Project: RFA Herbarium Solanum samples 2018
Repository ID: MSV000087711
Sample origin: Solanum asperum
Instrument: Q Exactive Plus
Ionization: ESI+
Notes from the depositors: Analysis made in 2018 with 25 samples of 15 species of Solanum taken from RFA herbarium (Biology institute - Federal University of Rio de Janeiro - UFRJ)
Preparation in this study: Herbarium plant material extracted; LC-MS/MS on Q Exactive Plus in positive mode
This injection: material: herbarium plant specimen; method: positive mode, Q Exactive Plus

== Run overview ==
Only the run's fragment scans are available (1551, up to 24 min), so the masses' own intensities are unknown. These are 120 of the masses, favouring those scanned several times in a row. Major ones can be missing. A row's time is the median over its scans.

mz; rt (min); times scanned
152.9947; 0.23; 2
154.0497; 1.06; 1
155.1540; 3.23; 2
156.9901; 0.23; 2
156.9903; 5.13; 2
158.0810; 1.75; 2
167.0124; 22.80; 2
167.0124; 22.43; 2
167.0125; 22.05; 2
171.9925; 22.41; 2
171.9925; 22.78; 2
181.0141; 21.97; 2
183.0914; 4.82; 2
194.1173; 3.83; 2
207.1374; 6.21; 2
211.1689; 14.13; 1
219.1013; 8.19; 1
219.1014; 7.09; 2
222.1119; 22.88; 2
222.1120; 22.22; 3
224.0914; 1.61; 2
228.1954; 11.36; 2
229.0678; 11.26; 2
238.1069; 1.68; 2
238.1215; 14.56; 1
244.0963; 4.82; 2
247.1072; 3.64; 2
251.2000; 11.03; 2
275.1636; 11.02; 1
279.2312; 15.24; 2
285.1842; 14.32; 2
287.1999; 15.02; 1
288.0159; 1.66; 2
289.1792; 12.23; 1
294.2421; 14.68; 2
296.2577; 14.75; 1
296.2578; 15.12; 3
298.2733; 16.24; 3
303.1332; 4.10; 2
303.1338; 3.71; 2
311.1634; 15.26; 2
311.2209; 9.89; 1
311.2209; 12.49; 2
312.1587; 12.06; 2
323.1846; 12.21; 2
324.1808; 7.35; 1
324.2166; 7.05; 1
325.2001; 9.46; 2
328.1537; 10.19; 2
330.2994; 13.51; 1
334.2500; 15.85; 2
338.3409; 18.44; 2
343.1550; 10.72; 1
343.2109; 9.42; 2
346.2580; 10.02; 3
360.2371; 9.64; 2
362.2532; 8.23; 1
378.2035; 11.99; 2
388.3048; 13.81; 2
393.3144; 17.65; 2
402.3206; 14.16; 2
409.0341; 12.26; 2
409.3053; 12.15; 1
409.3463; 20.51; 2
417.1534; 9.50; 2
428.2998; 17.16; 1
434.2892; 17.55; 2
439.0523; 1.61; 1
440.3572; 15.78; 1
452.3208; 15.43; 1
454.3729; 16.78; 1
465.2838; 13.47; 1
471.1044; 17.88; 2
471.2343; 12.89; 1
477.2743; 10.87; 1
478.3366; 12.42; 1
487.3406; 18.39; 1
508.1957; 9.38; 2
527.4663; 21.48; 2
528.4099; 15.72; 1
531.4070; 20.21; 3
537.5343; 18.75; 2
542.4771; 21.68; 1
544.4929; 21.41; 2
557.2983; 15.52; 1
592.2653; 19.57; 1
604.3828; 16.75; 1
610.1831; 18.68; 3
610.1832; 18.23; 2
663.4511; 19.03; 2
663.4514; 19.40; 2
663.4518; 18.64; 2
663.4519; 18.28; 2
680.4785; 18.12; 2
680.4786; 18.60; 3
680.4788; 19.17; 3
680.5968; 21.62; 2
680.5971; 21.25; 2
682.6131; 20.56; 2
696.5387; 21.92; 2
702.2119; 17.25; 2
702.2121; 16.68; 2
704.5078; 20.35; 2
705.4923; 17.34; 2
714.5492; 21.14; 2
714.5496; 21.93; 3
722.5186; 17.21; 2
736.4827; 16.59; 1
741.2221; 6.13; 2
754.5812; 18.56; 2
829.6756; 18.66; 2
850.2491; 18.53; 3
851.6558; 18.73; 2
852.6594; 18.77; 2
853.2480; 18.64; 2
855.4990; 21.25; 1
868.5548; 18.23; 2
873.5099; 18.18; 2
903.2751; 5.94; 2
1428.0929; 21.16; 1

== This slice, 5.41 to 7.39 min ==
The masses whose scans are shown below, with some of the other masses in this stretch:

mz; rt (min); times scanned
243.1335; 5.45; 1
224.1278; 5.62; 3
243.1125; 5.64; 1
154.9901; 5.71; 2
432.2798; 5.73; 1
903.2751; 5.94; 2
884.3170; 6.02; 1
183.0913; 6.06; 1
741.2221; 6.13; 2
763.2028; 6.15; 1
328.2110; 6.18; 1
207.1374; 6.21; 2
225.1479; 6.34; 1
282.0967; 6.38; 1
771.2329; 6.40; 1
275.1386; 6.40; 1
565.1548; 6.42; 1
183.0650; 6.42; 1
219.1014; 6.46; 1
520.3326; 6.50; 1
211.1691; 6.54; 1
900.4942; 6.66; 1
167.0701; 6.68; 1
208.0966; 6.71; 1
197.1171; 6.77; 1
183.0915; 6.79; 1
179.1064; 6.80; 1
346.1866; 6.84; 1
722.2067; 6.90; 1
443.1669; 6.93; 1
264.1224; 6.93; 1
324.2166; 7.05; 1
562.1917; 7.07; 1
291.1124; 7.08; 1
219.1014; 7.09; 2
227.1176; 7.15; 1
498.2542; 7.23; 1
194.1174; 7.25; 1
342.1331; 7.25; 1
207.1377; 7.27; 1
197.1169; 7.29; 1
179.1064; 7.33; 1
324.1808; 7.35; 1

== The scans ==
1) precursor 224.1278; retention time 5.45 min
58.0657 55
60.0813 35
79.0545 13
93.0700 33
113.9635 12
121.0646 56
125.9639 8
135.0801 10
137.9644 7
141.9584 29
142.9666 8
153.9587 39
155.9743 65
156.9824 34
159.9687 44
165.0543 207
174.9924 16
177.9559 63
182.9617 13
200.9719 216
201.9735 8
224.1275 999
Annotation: Best ion formula, uncertain: C12H18NO3+.

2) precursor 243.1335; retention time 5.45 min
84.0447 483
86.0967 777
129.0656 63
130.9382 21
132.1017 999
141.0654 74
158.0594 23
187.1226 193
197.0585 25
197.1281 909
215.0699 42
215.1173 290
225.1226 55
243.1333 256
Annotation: Ion C11H19N2O4+, likely [M+H]+ of C11H18N2O4; structure open. Likely class: Carboxylic acids and derivatives.
Possible structures for C11H18N2O4 [M+H]+ (probability):
- 3-(5-butan-2-yl-3,6-dioxopiperazin-2-yl)propanoic acid, CCC(C)C1NC(=O)C(CCC(=O)O)NC1=O, p=0.05
- PyroglutamylIsoleucine, CCC(C)C(NC(=O)C1CCC(=O)N1)C(=O)O, p=0.05
- Pyroglutamylleucine, CC(C)CC(NC(=O)C1CCC(=O)N1)C(=O)O, p=0.05
- something else, p=0.85
Peak formulas, by exact mass:
- 84.0447: C4H6NO+ loss of C7H13NO3
- 86.0967: C5H12N+ loss of C6H7NO4
- 129.0656: C5H9N2O2+ loss of C6H10O2
- 132.1017: C6H14NO2+ loss of C5H5NO2
- 141.0654: C6H9N2O2+ loss of C5H10O2
- 197.1281: C10H17N2O2+ loss of CH2O2
- 225.1226: C11H17N2O3+ loss of H2O
- 243.1333: C11H19N2O4+ (precursor)

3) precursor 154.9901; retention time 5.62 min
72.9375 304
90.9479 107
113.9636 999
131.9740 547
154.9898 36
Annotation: Reads as inorganic or metal-containing ion.

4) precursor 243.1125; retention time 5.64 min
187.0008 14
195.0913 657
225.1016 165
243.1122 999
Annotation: Ion C14H15N2O2+, likely [M+H]+ of C14H14N2O2; structure open.
Possible structures for C14H14N2O2 [M+H]+ (probability):
- Fusarindole C, OCCC(O)c1nccc2c1[nH]c1ccccc12, p=0.08
- CC(CO)c1ncc(O)c2c1[nH]c1ccccc12 (in silico), p=0.03
- something else, p=0.89
Peak formulas, by exact mass:
- 195.0913: C13H11N2+ loss of CH4O2
- 225.1016: C14H13N2O+ loss of H2O
- 243.1122: C14H15N2O2+ (precursor)

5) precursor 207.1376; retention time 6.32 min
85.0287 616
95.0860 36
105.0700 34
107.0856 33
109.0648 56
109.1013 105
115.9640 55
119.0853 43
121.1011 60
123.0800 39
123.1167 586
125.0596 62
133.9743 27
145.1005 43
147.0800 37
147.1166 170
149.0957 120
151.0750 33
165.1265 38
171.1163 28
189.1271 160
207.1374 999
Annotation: The ion is C13H19O2+.
Peak formulas, by exact mass:
- 85.0287: C4H5O2+ loss of C9H14
- 95.0860: C7H11+ loss of C6H8O2
- 105.0700: C8H9+ loss of C5H10O2
- 107.0856: C8H11+ loss of C5H8O2
- 109.0648: C7H9O+ loss of C6H10O
- 109.1013: C8H13+ loss of C5H6O2
- 119.0853: C9H11+ loss of C4H8O2
- 121.1011: C9H13+ loss of C4H6O2
- 123.0800: C8H11O+ loss of C5H8O
- 123.1167: C9H15+ loss of C4H4O2
- 125.0596: C7H9O2+ loss of C6H10
- 145.1005: C11H13+ loss of C2H6O2
- 147.0800: C10H11O+ loss of C3H8O
- 147.1166: C11H15+ loss of C2H4O2
- 149.0957: C10H13O+ loss of C3H6O
- 151.0750: C9H11O2+ loss of C4H8
- 165.1265: C11H17O+ loss of C2H2O
- 171.1163: C13H15+ loss of 2 H2O
- 189.1271: C13H17O+ loss of H2O
- 207.1374: C13H19O2+ (precursor)

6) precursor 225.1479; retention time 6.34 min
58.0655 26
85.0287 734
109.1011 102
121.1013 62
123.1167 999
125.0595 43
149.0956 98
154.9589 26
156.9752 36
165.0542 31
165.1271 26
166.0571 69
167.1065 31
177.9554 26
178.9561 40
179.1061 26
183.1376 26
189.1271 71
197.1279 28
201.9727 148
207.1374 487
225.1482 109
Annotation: The ion is C13H21O3+. May be an in-source fragment.
Peak formulas, by exact mass:
- 85.0287: C4H5O2+ loss of C9H16O
- 109.1011: C8H13+ loss of C5H8O3
- 121.1013: C9H13+ loss of C4H8O3
- 123.1167: C9H15+ loss of C4H6O3
- 125.0595: C7H9O2+ loss of C6H12O
- 149.0956: C10H13O+ loss of C3H8O2
- 189.1271: C13H17O+ loss of 2 H2O
- 207.1374: C13H19O2+ loss of H2O
- 225.1482: C13H21O3+ (precursor)

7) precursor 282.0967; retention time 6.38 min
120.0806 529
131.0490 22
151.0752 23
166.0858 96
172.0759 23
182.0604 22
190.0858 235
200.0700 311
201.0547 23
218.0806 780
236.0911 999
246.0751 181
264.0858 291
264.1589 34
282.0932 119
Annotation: Ion C13H16NO6+, likely [M+H]+ of C13H15NO6; structure open. Likely class: Carboxylic acids and derivatives.
Possible structures for C13H15NO6 [M+H]+ (probability):
- O=C(O)CC(O)C(=O)NC(Cc1ccccc1)C(=O)O (in silico), p=0.15
- O=C(CC(O)C(=O)O)NC(Cc1ccccc1)C(=O)O (in silico), p=0.07
- something else, p=0.78
Peak formulas, by exact mass:
- 120.0806: C8H10N+ loss of C5H6O6
- 166.0858: C9H12NO2+ loss of C4H4O4
- 190.0858: C11H12NO2+ loss of C2H4O4
- 200.0700: C12H10NO2+
- 218.0806: C12H12NO3+ loss of CH2O2 + H2O
- 236.0911: C12H14NO4+ loss of CH2O2
- 246.0751: C13H12NO4+ loss of 2 H2O
- 264.0858: C13H14NO5+ loss of H2O

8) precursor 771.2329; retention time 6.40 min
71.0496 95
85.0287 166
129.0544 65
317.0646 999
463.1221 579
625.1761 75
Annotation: Tentatively COc1cc(-c2oc3cc(OC4OC(COC5OC(C)C(O)C(O)C5O)C(O)C(O)C4O)cc(O)c3c(=O)c2OC2OC(C)C(O)C(O)C2O)ccc1O or a related isomer (C34H42O20, [M+H]+).
Peak formulas, by exact mass:
- 71.0496: C4H7O+
- 85.0287: C4H5O2+
- 129.0544: C6H9O3+
- 317.0646: C16H13O7+
- 463.1221: C22H23O11+
- 625.1761: C28H33O16+ loss of C6H10O4

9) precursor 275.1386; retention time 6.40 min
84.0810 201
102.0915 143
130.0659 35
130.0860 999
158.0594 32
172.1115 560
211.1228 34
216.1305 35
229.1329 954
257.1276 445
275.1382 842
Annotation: Ion C15H19N2O3+, likely [M+H]+ of C15H18N2O3; structure open.
Possible structures for C15H18N2O3 [M+H]+ (probability):
- CC(C)C(NCC(=O)c1c[nH]c2ccccc12)C(=O)O (in silico), p=0.12
- something else, p=0.88
Peak formulas, by exact mass:
- 84.0810: C5H10N+ loss of C10H9NO3
- 102.0915: C5H12NO+ loss of C10H7NO2
- 130.0860: C6H12NO2+ loss of C9H7NO
- 172.1115: C12H14N+ loss of C3H5NO3
- 229.1329: C14H17N2O+ loss of CH2O2
- 257.1276: C15H17N2O2+ loss of H2O
- 275.1382: C15H19N2O3+ (precursor)

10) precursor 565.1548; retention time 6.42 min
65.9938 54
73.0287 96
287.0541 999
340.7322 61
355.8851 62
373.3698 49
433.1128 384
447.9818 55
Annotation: Tentatively Kaempferol 3-xylosyl-(1->2)-rhamnoside, CC1OC(Oc2c(-c3ccc(O)cc3)oc3cc(O)cc(O)c3c2=O)C(OC2OCC(O)C(O)C2O)C(O)C1O or a related isomer (C26H28O14, [M+H]+). Likely class: Flavonoids.
Peak formulas, by exact mass:
- 73.0287: C3H5O2+
- 287.0541: C15H11O6+
- 433.1128: C21H21O10+ loss of C5H8O4

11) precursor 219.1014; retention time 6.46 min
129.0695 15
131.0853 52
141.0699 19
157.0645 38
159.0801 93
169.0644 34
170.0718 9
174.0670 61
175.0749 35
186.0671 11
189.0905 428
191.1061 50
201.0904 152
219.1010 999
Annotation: The ion is C13H15O3+.
Peak formulas, by exact mass:
- 131.0853: C10H11+ loss of C3H4O3
- 141.0699: C11H9+ loss of C2H6O3
- 157.0645: C11H9O+ loss of C2H6O2
- 159.0801: C11H11O+ loss of C2H4O2
- 169.0644: C12H9O+
- 174.0670: C11H10O2+•
- 175.0749: C11H11O2+ loss of C2H4O
- 189.0905: C12H13O2+ loss of CH2O
- 191.1061: C12H15O2+ loss of CO
- 201.0904: C13H13O2+ loss of H2O
- 219.1010: C13H15O3+ (precursor)

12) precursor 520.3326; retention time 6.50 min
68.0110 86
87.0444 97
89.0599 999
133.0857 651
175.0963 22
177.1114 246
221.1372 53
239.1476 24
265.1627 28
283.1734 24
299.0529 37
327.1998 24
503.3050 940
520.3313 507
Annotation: Tentative: undecaethylene glycol (C22H46O12, [M+NH4]+), OCCOCCOCCOCCOCCOCCOCCOCCOCCOCCOCCO, or a close isomer.
Peak formulas, by exact mass:
- 87.0444: C4H7O2+
- 89.0599: C4H9O2+
- 133.0857: C6H13O3+
- 175.0963: C8H15O4+
- 177.1114: C8H17O4+
- 221.1372: C10H21O5+
- 503.3050: C22H47O12+ loss of NH3
- 520.3313: C22H50NO12+ (precursor)

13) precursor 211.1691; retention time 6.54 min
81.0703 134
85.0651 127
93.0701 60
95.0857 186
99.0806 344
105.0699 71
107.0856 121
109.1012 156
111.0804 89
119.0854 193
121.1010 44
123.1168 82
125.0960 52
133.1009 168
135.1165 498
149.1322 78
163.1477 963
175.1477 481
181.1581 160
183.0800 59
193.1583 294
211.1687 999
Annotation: Ion C13H23O2+, likely [M+H]+ of C13H22O2; structure open.
Peak formulas, by exact mass:
- 81.0703: C6H9+ loss of C7H14O2
- 85.0651: C5H9O+ loss of C8H14O
- 93.0701: C7H9+ loss of C6H14O2
- 95.0857: C7H11+ loss of C6H12O2
- 99.0806: C6H11O+ loss of C7H12O
- 105.0699: C8H9+
- 107.0856: C8H11+ loss of C5H12O2
- 109.1012: C8H13+ loss of C5H10O2
- 111.0804: C7H11O+ loss of C6H12O
- 121.1010: C9H13+ loss of C4H10O2
- 123.1168: C9H15+ loss of C4H8O2
- 125.0960: C8H13O+ loss of C5H10O
- 133.1009: C10H13+
- 135.1165: C10H15+ loss of C3H8O2
- 149.1322: C11H17+ loss of C2H6O2
- 163.1477: C12H19+ loss of CH4O2
- 175.1477: C13H19+ loss of 2 H2O
- 181.1581: C12H21O+ loss of CH2O
- 193.1583: C13H21O+ loss of H2O
- 211.1687: C13H23O2+ (precursor)

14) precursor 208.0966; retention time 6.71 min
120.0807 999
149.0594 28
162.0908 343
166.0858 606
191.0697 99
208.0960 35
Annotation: C11H13NO3, seen as [M+H]+; assigned to N-acetylphenylalanine, CC(=O)NC(Cc1ccccc1)C(=O)O.
Possible structures for C11H13NO3 [M+H]+ (probability):
- N-acetylphenylalanine, CC(=O)NC(Cc1ccccc1)C(=O)O, p=0.91
- something else, p=0.09
Peak formulas, by exact mass:
- 120.0807: C8H10N+ phenylalanine immonium
- 162.0908: C10H12NO+ loss of CH2O2
- 166.0858: C9H12NO2+ loss of C2H2O
- 191.0697: C11H11O3+ loss of NH3
- 208.0960: C11H14NO3+ (precursor)

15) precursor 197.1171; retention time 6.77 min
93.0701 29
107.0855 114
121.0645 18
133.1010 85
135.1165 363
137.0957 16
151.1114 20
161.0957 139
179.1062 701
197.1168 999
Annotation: [M+H]+, C11H16O3, CC1(C)CC(O)CC2(C)OC(=O)C=C12, Loliolide [level 2] Isomers are not excluded.
Peak formulas, by exact mass:
- 93.0701: C7H9+ loss of C4H8O3
- 107.0855: C8H11+ loss of C3H6O3
- 121.0645: C8H9O+ loss of C3H8O2
- 133.1010: C10H13+ loss of CH2O2 + H2O
- 135.1165: C10H15+ loss of CH2O3
- 137.0957: C9H13O+ loss of C2H4O2
- 151.1114: C10H15O+ loss of CH2O2
- 161.0957: C11H13O+ loss of 2 H2O
- 179.1062: C11H15O2+ loss of H2O
- 197.1168: C11H17O3+ (precursor)

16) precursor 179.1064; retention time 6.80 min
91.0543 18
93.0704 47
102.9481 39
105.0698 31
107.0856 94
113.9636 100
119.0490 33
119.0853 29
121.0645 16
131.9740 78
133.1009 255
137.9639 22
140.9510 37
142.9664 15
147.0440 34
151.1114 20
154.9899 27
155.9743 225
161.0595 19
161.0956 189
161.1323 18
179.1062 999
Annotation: Comes out with scan 15, and the two masses fit one molecule, C11H16O3, as [M+H]+ there and [M+H-H2O]+ here. So this ion is probably C11H15O2+.
Possible structures (probability):
- Loliolide, CC1(C)CC(O)CC2(C)OC(=O)C=C12 as [M+H-H2O]+, p=0.11
- 4a,7-dimethyl-6,8a-dihydro-5H-chromen-2-one, CC1=CC2OC(=O)C=CC2(C)CC1 as [M+H]+, p=0.04
- something else, p=0.85
Peak formulas, by exact mass:
- 91.0543: C7H7+ loss of C4H8O2
- 93.0704: C7H9+ loss of C4H6O2
- 105.0698: C8H9+ loss of C3H6O2
- 107.0856: C8H11+ loss of C3H4O2
- 119.0490: C8H7O+ loss of C3H8O
- 119.0853: C9H11+ loss of C2H4O2
- 121.0645: C8H9O+ loss of C3H6O
- 133.1009: C10H13+ loss of CH2O2
- 151.1114: C10H15O+ loss of CO
- 161.0956: C11H13O+ loss of H2O
- 179.1062: C11H15O2+ (precursor)

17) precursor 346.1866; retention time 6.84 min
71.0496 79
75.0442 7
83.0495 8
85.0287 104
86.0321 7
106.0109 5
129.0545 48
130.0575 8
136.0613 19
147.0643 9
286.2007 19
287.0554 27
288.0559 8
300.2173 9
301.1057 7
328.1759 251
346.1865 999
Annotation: Precursor loses H2O to 328.1759. By mass alone: 136.0613 C5H6N5+, 129.0545 C6H9O3+, 85.0287 C4H5O2+.

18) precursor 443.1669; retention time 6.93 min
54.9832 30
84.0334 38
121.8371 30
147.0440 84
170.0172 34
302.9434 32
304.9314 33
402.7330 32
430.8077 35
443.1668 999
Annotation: Best ion formula, uncertain: C22H28NaO8+.

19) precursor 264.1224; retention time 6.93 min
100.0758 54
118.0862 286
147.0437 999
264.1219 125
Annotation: Ion C14H18NO4+, likely [M+H]+ of C14H17NO4; structure open.
Possible structures for C14H17NO4 [M+H]+ (probability):
- CN(CCCC(=O)O)C(=O)C=Cc1ccc(O)cc1, p=0.24
- something else, p=0.76
Peak formulas, by exact mass:
- 100.0758: C5H10NO+ loss of C9H8O3
- 118.0862: C5H12NO2+ loss of C9H6O2
- 147.0437: C9H7O2+ loss of C5H11NO2
- 264.1219: C14H18NO4+ (precursor)

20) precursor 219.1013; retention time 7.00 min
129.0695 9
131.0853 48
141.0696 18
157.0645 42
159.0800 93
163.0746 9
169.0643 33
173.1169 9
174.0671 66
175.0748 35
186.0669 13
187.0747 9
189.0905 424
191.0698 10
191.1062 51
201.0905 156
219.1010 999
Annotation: The ion is C13H15O3+.
Peak formulas, by exact mass:
- 131.0853: C10H11+ loss of C3H4O3
- 141.0696: C11H9+ loss of C2H6O3
- 157.0645: C11H9O+ loss of C2H6O2
- 159.0800: C11H11O+ loss of C2H4O2
- 169.0643: C12H9O+
- 174.0671: C11H10O2+•
- 175.0748: C11H11O2+ loss of C2H4O
- 189.0905: C12H13O2+ loss of CH2O
- 191.1062: C12H15O2+ loss of CO
- 201.0905: C13H13O2+ loss of H2O
- 219.1010: C13H15O3+ (precursor)

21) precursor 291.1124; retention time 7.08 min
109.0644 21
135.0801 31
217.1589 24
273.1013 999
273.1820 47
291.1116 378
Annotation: Ion C18H15N2O2+, likely [M+H]+ of C18H14N2O2; structure open.
Peak formulas, by exact mass:
- 273.1013: C18H13N2O+ loss of H2O
- 291.1116: C18H15N2O2+ (precursor)

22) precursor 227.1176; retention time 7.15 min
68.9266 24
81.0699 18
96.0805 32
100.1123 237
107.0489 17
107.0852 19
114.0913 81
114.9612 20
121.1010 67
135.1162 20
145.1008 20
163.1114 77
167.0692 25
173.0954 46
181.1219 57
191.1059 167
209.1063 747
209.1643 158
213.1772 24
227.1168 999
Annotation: Best ion formula, uncertain: C14H15N2O+.
Peak formulas, by exact mass:
- 96.0805: C6H10N+ loss of C8H5NO
- 173.0954: C12H13O+ loss of C2H2N2
- 209.1063: C14H13N2+ loss of H2O
- 227.1168: C14H15N2O+ (precursor)

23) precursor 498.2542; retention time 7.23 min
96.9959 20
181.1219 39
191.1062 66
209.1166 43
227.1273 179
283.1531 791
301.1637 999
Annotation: Ion C21H40NO12+, likely [M+NH4]+ of C21H36O12; structure open.
Peak formulas, by exact mass:
- 191.1062: C12H15O2+
- 209.1166: C12H17O3+
- 227.1273: C12H19O4+
- 301.1637: C15H25O6+ loss of C6H15NO6

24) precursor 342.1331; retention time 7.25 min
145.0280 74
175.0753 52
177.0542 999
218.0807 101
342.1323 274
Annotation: The ion is C19H20NO5+.
Peak formulas, by exact mass:
- 145.0280: C9H5O2+ loss of C10H15NO3
- 175.0753: C11H11O2+ loss of C8H9NO3
- 177.0542: C10H9O3+ loss of C9H11NO2
- 218.0807: C12H12NO3+ loss of C7H8O2
- 342.1323: C19H20NO5+ (precursor)

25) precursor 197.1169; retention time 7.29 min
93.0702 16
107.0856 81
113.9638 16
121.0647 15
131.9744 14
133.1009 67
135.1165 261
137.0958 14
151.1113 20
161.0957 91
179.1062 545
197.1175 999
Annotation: Loliolide, C11H16O3, [M+H]+, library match (level 2). SMILES C1C(O)CC2(C)OC(=O)C=C2C1(C)C.
Peak formulas, by exact mass:
- 93.0702: C7H9+ loss of C4H8O3
- 107.0856: C8H11+ loss of C3H6O3
- 121.0647: C8H9O+ loss of C3H8O2
- 133.1009: C10H13+ loss of CH2O2 + H2O
- 135.1165: C10H15+ loss of CH2O3
- 137.0958: C9H13O+ loss of C2H4O2
- 151.1113: C10H15O+ loss of CH2O2
- 161.0957: C11H13O+ loss of 2 H2O
- 179.1062: C11H15O2+ loss of H2O
- 197.1175: C11H17O3+ (precursor)

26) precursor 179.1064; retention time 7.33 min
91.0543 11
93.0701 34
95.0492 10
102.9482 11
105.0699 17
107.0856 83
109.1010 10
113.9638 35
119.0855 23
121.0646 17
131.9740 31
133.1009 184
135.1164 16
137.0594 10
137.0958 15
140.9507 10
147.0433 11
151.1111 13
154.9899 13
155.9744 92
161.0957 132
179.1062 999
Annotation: Elutes with scan 25, and the two masses fit one molecule, C11H16O3, as [M+H]+ there and [M+H-H2O]+ here. So this ion is probably C11H15O2+.
Peak formulas, by exact mass:
- 91.0543: C7H7+ loss of C4H8O2
- 93.0701: C7H9+ loss of C4H6O2
- 95.0492: C6H7O+ loss of C5H8O
- 105.0699: C8H9+ loss of C3H6O2
- 107.0856: C8H11+ loss of C3H4O2
- 109.1010: C8H13+ loss of C3H2O2
- 119.0855: C9H11+ loss of C2H4O2
- 121.0646: C8H9O+ loss of C3H6O
- 133.1009: C10H13+ loss of CH2O2
- 135.1164: C10H15+ loss of CO2
- 137.0594: C8H9O2+ loss of C3H6
- 137.0958: C9H13O+ loss of C2H2O
- 151.1111: C10H15O+ loss of CO
- 161.0957: C11H13O+ loss of H2O
- 179.1062: C11H15O2+ (precursor)

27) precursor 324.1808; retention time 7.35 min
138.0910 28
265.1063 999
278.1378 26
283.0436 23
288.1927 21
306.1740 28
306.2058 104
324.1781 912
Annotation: Formula candidates: C17H26NO5+ 0.67. The first would be C17H25NO5 as [M+H]+.

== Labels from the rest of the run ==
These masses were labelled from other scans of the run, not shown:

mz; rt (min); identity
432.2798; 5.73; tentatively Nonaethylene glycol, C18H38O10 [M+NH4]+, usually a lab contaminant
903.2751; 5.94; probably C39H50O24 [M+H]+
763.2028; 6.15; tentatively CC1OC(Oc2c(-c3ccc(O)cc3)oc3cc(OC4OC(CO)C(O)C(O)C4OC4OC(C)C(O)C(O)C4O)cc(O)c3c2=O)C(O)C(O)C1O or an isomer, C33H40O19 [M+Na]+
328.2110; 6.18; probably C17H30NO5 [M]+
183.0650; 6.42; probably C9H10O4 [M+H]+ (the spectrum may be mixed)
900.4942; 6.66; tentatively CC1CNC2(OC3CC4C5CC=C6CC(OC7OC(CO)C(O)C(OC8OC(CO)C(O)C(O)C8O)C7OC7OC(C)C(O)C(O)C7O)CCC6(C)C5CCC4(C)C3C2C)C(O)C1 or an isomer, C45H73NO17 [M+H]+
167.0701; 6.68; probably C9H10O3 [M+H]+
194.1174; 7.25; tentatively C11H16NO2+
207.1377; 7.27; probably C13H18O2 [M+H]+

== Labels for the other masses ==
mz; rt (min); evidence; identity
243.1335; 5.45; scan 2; probably C11H18N2O4 [M+H]+
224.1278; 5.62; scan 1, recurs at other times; tentatively C12H18NO3+ (perhaps background, or a peak's tail)
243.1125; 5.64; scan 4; probably C14H14N2O2 [M+H]+
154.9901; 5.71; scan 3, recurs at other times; probably an inorganic or metal-containing ion (perhaps background, or a peak's tail)
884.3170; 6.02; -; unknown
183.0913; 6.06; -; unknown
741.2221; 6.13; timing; probably [M+H]+ of the molecule that gives 763.2028 (C33H40O19)
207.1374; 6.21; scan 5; C13H19O2+
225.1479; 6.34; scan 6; C13H21O3+
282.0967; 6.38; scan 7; probably C13H15NO6 [M+H]+
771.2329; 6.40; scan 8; tentatively COc1cc(-c2oc3cc(OC4OC(COC5OC(C)C(O)C(O)C5O)C(O)C(O)C4O)cc(O)c3c(=O)c2OC2OC(C)C(O)C(O)C2O)ccc1O or an isomer, C34H42O20 [M+H]+
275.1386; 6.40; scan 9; probably C15H18N2O3 [M+H]+
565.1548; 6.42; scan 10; tentatively Kaempferol 3-xylosyl-(1->2)-rhamnoside or an isomer, C26H28O14 [M+H]+
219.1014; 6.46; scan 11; C13H15O3+
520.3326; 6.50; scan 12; tentatively undecaethylene glycol or an isomer, C22H46O12 [M+NH4]+, usually a lab contaminant
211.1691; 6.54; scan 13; probably C13H22O2 [M+H]+
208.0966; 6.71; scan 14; N-acetylphenylalanine, C11H13NO3 [M+H]+
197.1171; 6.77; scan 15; putatively Loliolide, C11H16O3 [M+H]+
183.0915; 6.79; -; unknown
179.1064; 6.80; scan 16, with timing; probably [M+H-H2O]+ of the molecule that gives 197.1171 (putatively Loliolide)
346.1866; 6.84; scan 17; unknown
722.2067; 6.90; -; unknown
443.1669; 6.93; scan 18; tentatively C22H28NaO8+
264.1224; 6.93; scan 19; probably C14H17NO4 [M+H]+
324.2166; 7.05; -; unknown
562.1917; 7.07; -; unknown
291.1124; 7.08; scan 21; probably C18H14N2O2 [M+H]+
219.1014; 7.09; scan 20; C13H15O3+
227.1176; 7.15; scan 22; tentatively C14H15N2O+
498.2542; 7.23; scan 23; probably C21H36O12 [M+NH4]+
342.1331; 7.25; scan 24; C19H20NO5+
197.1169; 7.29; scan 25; putatively Loliolide, C11H16O3 [M+H]+
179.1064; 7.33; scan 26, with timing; probably [M+H-H2O]+ of the molecule that gives 197.1169 (putatively Loliolide)
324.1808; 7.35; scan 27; unknown

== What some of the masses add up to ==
- At 6.15 min, 2 masses probably come from one molecule, tentatively CC1OC(Oc2c(-c3ccc(O)cc3)oc3cc(OC4OC(CO)C(O)C(O)C4OC4OC(C)C(O)C(O)C4O)cc(O)c3c2=O)C(O)C(O)C1O or an isomer (C33H40O19): 763.2028 [M+Na]+ and 741.2221 [M+H]+.
- At 6.77 min, 2 masses probably come from one molecule, putatively Loliolide (C11H16O3): 197.1171 [M+H]+ and 179.1064 [M+H-H2O]+.
- At 7.29 min, 2 masses probably come from one molecule, putatively Loliolide (C11H16O3): 197.1169 [M+H]+ and 179.1064 [M+H-H2O]+.